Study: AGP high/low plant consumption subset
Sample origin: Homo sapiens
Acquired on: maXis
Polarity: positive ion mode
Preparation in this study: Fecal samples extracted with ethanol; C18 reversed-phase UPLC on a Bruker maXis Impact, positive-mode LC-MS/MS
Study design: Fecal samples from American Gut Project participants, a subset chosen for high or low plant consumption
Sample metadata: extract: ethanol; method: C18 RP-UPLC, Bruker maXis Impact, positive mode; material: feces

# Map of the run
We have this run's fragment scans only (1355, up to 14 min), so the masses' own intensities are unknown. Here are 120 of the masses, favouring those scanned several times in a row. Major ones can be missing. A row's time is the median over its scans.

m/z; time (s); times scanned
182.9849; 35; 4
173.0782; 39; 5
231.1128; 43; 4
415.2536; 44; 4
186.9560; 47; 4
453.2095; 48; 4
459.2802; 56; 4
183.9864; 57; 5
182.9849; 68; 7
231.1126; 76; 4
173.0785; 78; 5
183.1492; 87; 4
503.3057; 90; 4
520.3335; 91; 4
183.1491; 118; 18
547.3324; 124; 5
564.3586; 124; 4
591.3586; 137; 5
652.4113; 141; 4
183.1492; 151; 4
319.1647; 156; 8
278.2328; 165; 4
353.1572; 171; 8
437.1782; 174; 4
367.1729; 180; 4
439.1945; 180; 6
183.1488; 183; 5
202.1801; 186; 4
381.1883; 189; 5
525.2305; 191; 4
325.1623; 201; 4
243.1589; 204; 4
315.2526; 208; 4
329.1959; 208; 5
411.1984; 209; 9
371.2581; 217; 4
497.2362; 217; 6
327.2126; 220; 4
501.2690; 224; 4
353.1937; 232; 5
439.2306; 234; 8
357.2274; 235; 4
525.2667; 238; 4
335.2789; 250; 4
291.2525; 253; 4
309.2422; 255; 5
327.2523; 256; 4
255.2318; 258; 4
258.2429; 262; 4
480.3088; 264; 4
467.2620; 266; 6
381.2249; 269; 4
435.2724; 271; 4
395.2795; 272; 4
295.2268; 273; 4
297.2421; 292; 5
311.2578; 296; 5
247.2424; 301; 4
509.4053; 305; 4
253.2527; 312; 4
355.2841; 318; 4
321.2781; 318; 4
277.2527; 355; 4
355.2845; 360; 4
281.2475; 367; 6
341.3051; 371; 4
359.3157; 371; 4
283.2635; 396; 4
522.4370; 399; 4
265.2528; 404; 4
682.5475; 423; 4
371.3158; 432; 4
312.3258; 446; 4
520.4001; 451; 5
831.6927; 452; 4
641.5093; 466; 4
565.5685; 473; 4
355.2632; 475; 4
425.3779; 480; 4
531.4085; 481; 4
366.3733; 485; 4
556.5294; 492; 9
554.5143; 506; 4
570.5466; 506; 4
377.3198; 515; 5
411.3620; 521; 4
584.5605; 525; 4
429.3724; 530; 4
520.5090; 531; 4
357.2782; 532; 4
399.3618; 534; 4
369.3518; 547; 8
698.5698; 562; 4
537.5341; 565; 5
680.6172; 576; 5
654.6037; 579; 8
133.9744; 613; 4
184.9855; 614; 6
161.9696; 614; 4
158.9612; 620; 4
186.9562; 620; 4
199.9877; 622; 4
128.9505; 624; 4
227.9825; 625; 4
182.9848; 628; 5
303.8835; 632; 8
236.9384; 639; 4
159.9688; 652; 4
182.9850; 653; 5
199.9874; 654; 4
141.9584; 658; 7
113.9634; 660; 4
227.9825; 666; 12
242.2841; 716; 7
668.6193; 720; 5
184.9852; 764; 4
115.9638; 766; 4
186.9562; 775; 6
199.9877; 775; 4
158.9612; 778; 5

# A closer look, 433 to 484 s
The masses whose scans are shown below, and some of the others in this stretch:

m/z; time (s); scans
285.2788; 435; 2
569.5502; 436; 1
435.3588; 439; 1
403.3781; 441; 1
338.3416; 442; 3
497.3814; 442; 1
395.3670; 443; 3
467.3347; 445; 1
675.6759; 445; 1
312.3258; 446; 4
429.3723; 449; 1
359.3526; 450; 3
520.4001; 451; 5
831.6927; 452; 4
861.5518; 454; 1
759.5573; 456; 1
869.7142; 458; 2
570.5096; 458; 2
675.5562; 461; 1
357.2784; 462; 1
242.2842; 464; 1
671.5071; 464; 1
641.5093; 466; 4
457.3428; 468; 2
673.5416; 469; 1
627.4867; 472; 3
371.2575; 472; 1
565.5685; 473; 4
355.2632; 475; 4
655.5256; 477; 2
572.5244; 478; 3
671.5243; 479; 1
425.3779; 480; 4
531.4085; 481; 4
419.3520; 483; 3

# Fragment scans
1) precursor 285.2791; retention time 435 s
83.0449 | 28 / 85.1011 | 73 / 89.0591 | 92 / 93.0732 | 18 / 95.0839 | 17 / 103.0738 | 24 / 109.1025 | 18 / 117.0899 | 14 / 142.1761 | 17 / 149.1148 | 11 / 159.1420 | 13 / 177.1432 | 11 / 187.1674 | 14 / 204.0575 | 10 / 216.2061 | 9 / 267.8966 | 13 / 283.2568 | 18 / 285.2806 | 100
Low-mass fragments fit 89.0591 C4H9O2+, 85.1011 C6H13+. Often a marker: 89.0591 (polyethylene glycol unit); isomers are possible. Formula: undetermined. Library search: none.

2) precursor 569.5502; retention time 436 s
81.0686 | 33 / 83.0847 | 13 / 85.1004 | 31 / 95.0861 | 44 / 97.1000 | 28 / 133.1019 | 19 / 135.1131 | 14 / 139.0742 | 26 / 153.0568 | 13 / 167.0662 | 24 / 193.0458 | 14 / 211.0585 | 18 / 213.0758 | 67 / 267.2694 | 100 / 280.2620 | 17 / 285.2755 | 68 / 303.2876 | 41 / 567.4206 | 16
Best ion formula, uncertain: C36H73O4+.

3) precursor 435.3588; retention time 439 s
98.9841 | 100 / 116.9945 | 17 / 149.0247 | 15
[M+H]+ of C24H51O4P; best candidate, uncertain: Tris(2-ethylhexyl)phosphate, CCCCC(CC)COP(=O)(OCC(CC)CCCC)OCC(CC)CCCC. (p = 0.58). Likely class: Organic phosphoric acids and derivatives.
Structure candidates for C24H51O4P [M+H]+, most likely first:
  58% Tris(2-ethylhexyl)phosphate, CCCCC(CC)COP(=O)(OCC(CC)CCCC)OCC(CC)CCCC
  4% didodecyl hydrogen phosphate, CCCCCCCCCCCCOP(=O)(O)OCCCCCCCCCCCC
  38% something else
Peak formulas, by exact mass:
  98.9841: H4O4P+

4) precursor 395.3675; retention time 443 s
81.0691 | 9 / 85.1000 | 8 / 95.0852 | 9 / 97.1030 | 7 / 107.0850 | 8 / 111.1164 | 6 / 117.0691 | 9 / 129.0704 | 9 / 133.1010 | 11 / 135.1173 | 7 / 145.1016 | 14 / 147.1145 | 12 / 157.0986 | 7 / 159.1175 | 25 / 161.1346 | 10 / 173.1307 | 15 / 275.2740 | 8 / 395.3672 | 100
C29H47+; most likely C29H50O2 as [M+H-2H2O]+. No structure assigned.

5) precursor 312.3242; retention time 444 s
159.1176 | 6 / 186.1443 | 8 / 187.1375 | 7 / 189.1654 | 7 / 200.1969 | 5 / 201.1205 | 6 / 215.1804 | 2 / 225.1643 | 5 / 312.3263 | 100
Best ion formula, uncertain: C20H42NO+. This scan alone may not settle the call.

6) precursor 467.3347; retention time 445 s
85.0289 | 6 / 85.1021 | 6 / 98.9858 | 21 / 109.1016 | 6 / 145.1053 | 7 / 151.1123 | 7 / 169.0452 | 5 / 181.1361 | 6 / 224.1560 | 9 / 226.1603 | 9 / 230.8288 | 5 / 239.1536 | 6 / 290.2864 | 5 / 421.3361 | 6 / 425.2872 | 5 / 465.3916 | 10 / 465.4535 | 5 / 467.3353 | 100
Losses from the precursor: C3H6 to 425.2872. Low-mass fragments fit 109.1016 C8H13+, 85.0289 C4H5O2+. Formula: undetermined. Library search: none.

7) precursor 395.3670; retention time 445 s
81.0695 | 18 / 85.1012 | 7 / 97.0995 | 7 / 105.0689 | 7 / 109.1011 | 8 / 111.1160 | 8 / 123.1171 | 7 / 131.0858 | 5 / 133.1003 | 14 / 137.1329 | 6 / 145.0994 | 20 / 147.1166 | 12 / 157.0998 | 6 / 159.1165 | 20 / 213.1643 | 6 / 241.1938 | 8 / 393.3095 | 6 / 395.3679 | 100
Best ion formula, uncertain: C29H47+. (p = 0.88).
Structure candidates, most likely first:
  19% Ikshusterol, CCC(CCC(C)C1CCC2C3C(O)C=C4CC(O)CCC4(C)C3CCC12C)C(C)C as [M+H-2H2O]+
  4% Stigmast-4-ene-3,6-diol, CCC(CCC(C)C1CCC2C3CC(O)C4=CC(O)CCC4(C)C3CCC12C)C(C)C as [M+H-2H2O]+
  4% CCC(CCC(C)C1CCC2C3C=CC4=CC=CCC4(C)C3CCC12C)C(C)C as [M+H]+
  73% something else
Peak formulas, by exact mass:
  81.0695: C6H9+
  85.1012: C6H13+
  105.0689: C8H9+
  109.1011: C8H13+
  111.1160: C8H15+
  123.1171: C9H15+
  131.0858: C10H11+
  133.1003: C10H13+
  137.1329: C10H17+
  147.1166: C11H15+
  159.1165: C12H15+
  213.1643: C16H21+ (C13H26 lost)
  241.1938: C18H25+ (C11H22 lost)
  395.3679: C29H47+ (precursor)

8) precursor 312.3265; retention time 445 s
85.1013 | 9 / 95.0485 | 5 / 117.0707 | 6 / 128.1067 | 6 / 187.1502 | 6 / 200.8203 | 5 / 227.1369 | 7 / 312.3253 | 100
Best ion formula, uncertain: C20H42NO+.

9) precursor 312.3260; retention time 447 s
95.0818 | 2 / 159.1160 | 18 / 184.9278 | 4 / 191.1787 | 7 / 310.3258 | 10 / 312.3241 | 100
Best ion formula, uncertain: C20H42NO+.

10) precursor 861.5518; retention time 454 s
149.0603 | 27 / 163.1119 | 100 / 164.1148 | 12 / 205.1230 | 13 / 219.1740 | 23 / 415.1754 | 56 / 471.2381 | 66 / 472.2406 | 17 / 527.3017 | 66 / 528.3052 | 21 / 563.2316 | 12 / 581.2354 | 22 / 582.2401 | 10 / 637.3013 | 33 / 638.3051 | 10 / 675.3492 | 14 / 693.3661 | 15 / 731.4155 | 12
Low-mass fragments fit 163.1119 C11H15O+. Formula: undetermined. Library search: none.

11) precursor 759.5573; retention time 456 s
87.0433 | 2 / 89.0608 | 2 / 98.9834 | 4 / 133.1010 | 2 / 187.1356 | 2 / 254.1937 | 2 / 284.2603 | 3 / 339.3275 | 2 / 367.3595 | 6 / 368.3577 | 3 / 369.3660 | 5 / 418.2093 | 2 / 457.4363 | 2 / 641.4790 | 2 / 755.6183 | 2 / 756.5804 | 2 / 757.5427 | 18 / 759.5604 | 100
Low-mass fragments fit 133.1010 C10H13+, 87.0433 C4H7O2+. Formula: undetermined. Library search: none.

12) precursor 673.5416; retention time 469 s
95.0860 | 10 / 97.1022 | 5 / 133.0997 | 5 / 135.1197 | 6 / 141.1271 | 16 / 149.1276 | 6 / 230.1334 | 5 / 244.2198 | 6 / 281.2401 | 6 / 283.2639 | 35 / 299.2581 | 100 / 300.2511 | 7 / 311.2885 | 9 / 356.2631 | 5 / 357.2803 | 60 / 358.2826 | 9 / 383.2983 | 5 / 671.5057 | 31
[M+H]+ of C42H72O6; a weak lead is CCCCCCCCC=CCCCCCCCC(=O)OC1CCC2(C)C(C1)CC(O)C1C2CC(O)C2(C)C(C(C)CCC(=O)O)CCC12 or something close to it. This scan alone may not settle the call. (p = 0.52).
Peak formulas, by exact mass:
  95.0860: C7H11+
  141.1271: C9H17O+
  299.2581: C18H35O3+

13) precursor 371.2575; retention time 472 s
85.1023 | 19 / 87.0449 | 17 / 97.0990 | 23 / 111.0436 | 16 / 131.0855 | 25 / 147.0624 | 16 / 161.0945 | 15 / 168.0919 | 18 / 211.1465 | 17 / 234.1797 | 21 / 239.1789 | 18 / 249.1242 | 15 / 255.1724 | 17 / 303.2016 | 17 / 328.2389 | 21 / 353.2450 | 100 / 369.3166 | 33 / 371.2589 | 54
Best ion formula, uncertain: C24H35O3+.

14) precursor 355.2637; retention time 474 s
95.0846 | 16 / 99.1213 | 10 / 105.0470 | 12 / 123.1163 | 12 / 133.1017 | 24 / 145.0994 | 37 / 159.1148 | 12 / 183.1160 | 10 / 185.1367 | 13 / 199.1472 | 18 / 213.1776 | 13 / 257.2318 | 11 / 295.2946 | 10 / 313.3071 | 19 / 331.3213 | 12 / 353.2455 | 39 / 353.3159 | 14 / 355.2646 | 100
Low-mass fragments fit 123.1163 C9H15+, 95.0846 C7H11+. Formula: undetermined. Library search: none.

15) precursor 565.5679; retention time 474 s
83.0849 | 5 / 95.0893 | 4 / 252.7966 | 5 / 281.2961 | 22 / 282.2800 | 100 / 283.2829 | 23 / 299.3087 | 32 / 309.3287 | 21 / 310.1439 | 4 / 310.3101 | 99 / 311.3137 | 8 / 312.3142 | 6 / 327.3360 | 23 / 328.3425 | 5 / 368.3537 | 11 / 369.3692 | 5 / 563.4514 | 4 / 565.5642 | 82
Best ion formula, uncertain: C36H73N2O2+. The call may need more than this one scan.

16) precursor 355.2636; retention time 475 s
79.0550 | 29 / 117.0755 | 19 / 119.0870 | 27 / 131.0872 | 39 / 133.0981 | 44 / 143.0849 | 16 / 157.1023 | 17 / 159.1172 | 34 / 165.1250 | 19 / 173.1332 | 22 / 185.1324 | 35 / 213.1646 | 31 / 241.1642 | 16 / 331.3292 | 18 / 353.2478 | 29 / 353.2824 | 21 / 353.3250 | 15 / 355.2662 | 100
Low-mass fragments fit 159.1172 C12H15+, 143.0849 C11H11+. Formula: undetermined. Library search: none.

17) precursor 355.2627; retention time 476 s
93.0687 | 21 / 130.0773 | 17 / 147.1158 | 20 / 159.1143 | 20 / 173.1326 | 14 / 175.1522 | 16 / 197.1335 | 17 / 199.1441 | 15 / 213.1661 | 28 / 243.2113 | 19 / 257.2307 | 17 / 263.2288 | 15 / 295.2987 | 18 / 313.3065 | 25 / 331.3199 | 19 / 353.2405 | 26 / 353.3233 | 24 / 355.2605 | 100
Best ion formula, uncertain: C24H35O2+. Some main peaks are unassigned, so the spectrum may be mixed.

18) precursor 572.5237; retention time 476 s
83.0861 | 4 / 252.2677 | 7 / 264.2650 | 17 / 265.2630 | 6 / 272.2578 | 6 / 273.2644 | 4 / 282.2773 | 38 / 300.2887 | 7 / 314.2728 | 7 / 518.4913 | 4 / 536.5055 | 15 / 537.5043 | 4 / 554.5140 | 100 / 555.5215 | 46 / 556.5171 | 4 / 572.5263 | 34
C34H70NO5+; most likely C34H69NO5 as [M+H]+. No structure assigned. (p = 0.95).
Peak formulas, by exact mass:
  83.0861: C6H11+
  252.2677: C17H34N+
  272.2578: C16H34NO2+
  282.2773: C18H36NO+
  300.2887: C18H38NO2+
  518.4913: C34H64NO2+ (3 H2O lost)
  554.5140: C34H68NO4+ (H2O lost)
  572.5263: C34H70NO5+ (precursor)

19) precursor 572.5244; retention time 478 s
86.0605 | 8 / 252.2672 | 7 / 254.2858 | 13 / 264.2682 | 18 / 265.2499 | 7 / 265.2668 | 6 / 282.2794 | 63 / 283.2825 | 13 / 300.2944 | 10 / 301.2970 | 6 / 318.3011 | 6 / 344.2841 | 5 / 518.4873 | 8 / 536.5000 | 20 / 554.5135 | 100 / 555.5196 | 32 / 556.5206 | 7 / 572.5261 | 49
Tentatively the lipid Cer 34:0;O4 (C34H69NO5, [M+H]+). (p = 0.53).
Peak formulas, by exact mass:
  86.0605: C4H8NO+
  252.2672: C17H34N+
  264.2682: C18H34N+
  282.2794: C18H36NO+
  554.5135: C34H68NO4+ (H2O lost)
  572.5261: C34H70NO5+ (precursor)

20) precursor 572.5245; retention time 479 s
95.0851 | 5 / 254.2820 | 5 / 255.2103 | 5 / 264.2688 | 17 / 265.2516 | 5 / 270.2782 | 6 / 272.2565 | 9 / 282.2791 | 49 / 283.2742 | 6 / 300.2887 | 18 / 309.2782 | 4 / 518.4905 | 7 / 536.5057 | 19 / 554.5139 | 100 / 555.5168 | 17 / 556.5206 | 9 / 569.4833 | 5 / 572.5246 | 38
Tentatively the lipid Cer 34:0;O4 (C34H69NO5, [M+H]+). (p = 0.54).
Peak formulas, by exact mass:
  95.0851: C7H11+
  255.2103: C19H27+
  264.2688: C18H34N+
  265.2516: C18H33O+
  270.2782: C17H36NO+
  282.2791: C18H36NO+
  300.2887: C18H38NO2+
  309.2782: C20H37O2+
  518.4905: C34H64NO2+ (3 H2O lost)
  554.5139: C34H68NO4+ (H2O lost)
  572.5246: C34H70NO5+ (precursor)

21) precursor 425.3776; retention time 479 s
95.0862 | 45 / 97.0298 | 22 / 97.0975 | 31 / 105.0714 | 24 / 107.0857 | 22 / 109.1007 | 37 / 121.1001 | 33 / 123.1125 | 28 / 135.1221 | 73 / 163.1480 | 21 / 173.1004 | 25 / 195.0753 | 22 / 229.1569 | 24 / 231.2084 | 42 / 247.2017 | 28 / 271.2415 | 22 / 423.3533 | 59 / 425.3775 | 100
Best ion formula, uncertain: C30H49O+. Some main peaks are unassigned, so the spectrum may be mixed.

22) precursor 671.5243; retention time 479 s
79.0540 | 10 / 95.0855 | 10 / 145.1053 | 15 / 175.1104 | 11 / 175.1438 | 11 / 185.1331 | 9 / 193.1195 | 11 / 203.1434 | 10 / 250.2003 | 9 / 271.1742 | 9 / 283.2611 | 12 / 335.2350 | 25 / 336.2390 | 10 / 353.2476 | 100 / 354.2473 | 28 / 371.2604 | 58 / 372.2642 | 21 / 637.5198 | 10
Best ion formula, uncertain: C42H71O6+.

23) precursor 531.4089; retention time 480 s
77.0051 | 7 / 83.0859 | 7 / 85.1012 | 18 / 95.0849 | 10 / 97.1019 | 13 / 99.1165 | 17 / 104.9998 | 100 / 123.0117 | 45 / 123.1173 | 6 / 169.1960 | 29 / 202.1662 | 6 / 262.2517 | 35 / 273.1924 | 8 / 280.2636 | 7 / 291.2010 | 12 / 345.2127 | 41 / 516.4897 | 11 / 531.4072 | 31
[M+H]+ of C30H58O5S; probably CCCCCCCCCCCCOC(=O)CCSCCC(=O)OCCCCCCC(O)CCCCC or a near isomer. (p = 0.80). Likely class: Carboxylic acids and derivatives. This scan alone may not settle the call.
Peak formulas, by exact mass:
  77.0051: C2H5OS+
  83.0859: C6H11+
  85.1012: C6H13+
  95.0849: C7H11+
  97.1019: C7H13+
  99.1165: C7H15+
  104.9998: C3H5O2S+
  123.0117: C3H7O3S+
  123.1173: C9H15+
  531.4072: C30H59O5S+ (precursor)

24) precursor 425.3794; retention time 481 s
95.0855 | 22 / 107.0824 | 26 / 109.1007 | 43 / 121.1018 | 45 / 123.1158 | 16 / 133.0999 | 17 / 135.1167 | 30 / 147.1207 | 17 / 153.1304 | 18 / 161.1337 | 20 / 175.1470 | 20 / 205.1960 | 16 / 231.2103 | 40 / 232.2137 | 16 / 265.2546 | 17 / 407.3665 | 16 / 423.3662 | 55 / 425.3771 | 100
Best ion formula, uncertain: C30H49O+.

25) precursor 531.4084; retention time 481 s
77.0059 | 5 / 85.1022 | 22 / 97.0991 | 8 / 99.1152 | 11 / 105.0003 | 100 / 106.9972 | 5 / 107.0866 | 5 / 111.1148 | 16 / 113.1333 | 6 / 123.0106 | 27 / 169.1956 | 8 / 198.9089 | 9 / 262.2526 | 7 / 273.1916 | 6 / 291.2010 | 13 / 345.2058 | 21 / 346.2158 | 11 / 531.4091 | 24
[M+H]+ of C30H58O5S; probably CCCCCCCCCCCCOC(=O)CCSCCC(=O)OCCCCCCC(O)CCCCC or a near isomer. This scan alone may not settle the call. (p = 0.80).
Peak formulas, by exact mass:
  77.0059: C2H5OS+
  105.0003: C3H5O2S+
  106.9972: C2H3O5+
  123.0106: C3H7O3S+
  169.1956: C12H25+
  531.4091: C30H59O5S+ (precursor)

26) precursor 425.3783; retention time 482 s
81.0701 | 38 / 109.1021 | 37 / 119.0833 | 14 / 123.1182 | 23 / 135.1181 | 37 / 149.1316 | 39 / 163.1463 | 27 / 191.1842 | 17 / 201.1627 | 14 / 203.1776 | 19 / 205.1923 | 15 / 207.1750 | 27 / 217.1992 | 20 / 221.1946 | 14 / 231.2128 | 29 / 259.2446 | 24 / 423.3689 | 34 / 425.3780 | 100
The ion is C30H49O+.

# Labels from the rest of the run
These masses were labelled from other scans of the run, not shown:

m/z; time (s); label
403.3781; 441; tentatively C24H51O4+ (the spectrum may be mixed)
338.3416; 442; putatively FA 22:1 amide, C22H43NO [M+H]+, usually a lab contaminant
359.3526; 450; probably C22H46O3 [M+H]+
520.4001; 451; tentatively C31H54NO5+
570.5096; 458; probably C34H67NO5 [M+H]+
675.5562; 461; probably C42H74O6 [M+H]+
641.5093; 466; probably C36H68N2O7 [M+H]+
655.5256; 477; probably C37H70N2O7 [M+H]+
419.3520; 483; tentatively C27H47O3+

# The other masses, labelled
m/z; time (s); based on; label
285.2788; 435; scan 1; unknown
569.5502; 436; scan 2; tentatively C36H73O4+
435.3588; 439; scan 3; tentatively Tris(2-ethylhexyl)phosphate, C24H51O4P [M+H]+, usually a lab contaminant
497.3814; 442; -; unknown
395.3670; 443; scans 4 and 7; probably C29H50O2 [M+H-2H2O]+
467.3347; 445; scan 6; unknown
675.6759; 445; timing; probably [2M+H]+ of the molecule that gives 338.3416 (putatively FA 22:1 amide), usually a lab contaminant
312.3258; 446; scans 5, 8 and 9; tentatively C20H42NO+
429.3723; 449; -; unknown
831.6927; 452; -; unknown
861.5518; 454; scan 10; unknown
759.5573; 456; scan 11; unknown
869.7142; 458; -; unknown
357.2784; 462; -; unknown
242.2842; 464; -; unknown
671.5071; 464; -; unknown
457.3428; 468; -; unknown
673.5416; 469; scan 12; tentatively CCCCCCCCC=CCCCCCCCC(=O)OC1CCC2(C)C(C1)CC(O)C1C2CC(O)C2(C)C(C(C)CCC(=O)O)CCC12 or an isomer, C42H72O6 [M+H]+
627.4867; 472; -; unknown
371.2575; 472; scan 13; tentatively C24H35O3+
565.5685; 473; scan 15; tentatively C36H73N2O2+
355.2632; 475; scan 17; tentatively C24H35O2+ (the spectrum may be mixed)
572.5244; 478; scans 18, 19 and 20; tentatively Cer 34:0;O4, C34H69NO5 [M+H]+
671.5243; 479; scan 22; tentatively C42H71O6+
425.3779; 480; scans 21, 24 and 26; tentatively C30H49O+ (the spectrum may be mixed)
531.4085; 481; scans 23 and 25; likely CCCCCCCCCCCCOC(=O)CCSCCC(=O)OCCCCCCC(O)CCCCC or an isomer, C30H58O5S [M+H]+, usually a lab contaminant

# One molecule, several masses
- At 442 s, 2 masses probably come from one molecule, putatively FA 22:1 amide (C22H43NO), usually a lab contaminant: 338.3416 [M+H]+ and 675.6759 [2M+H]+.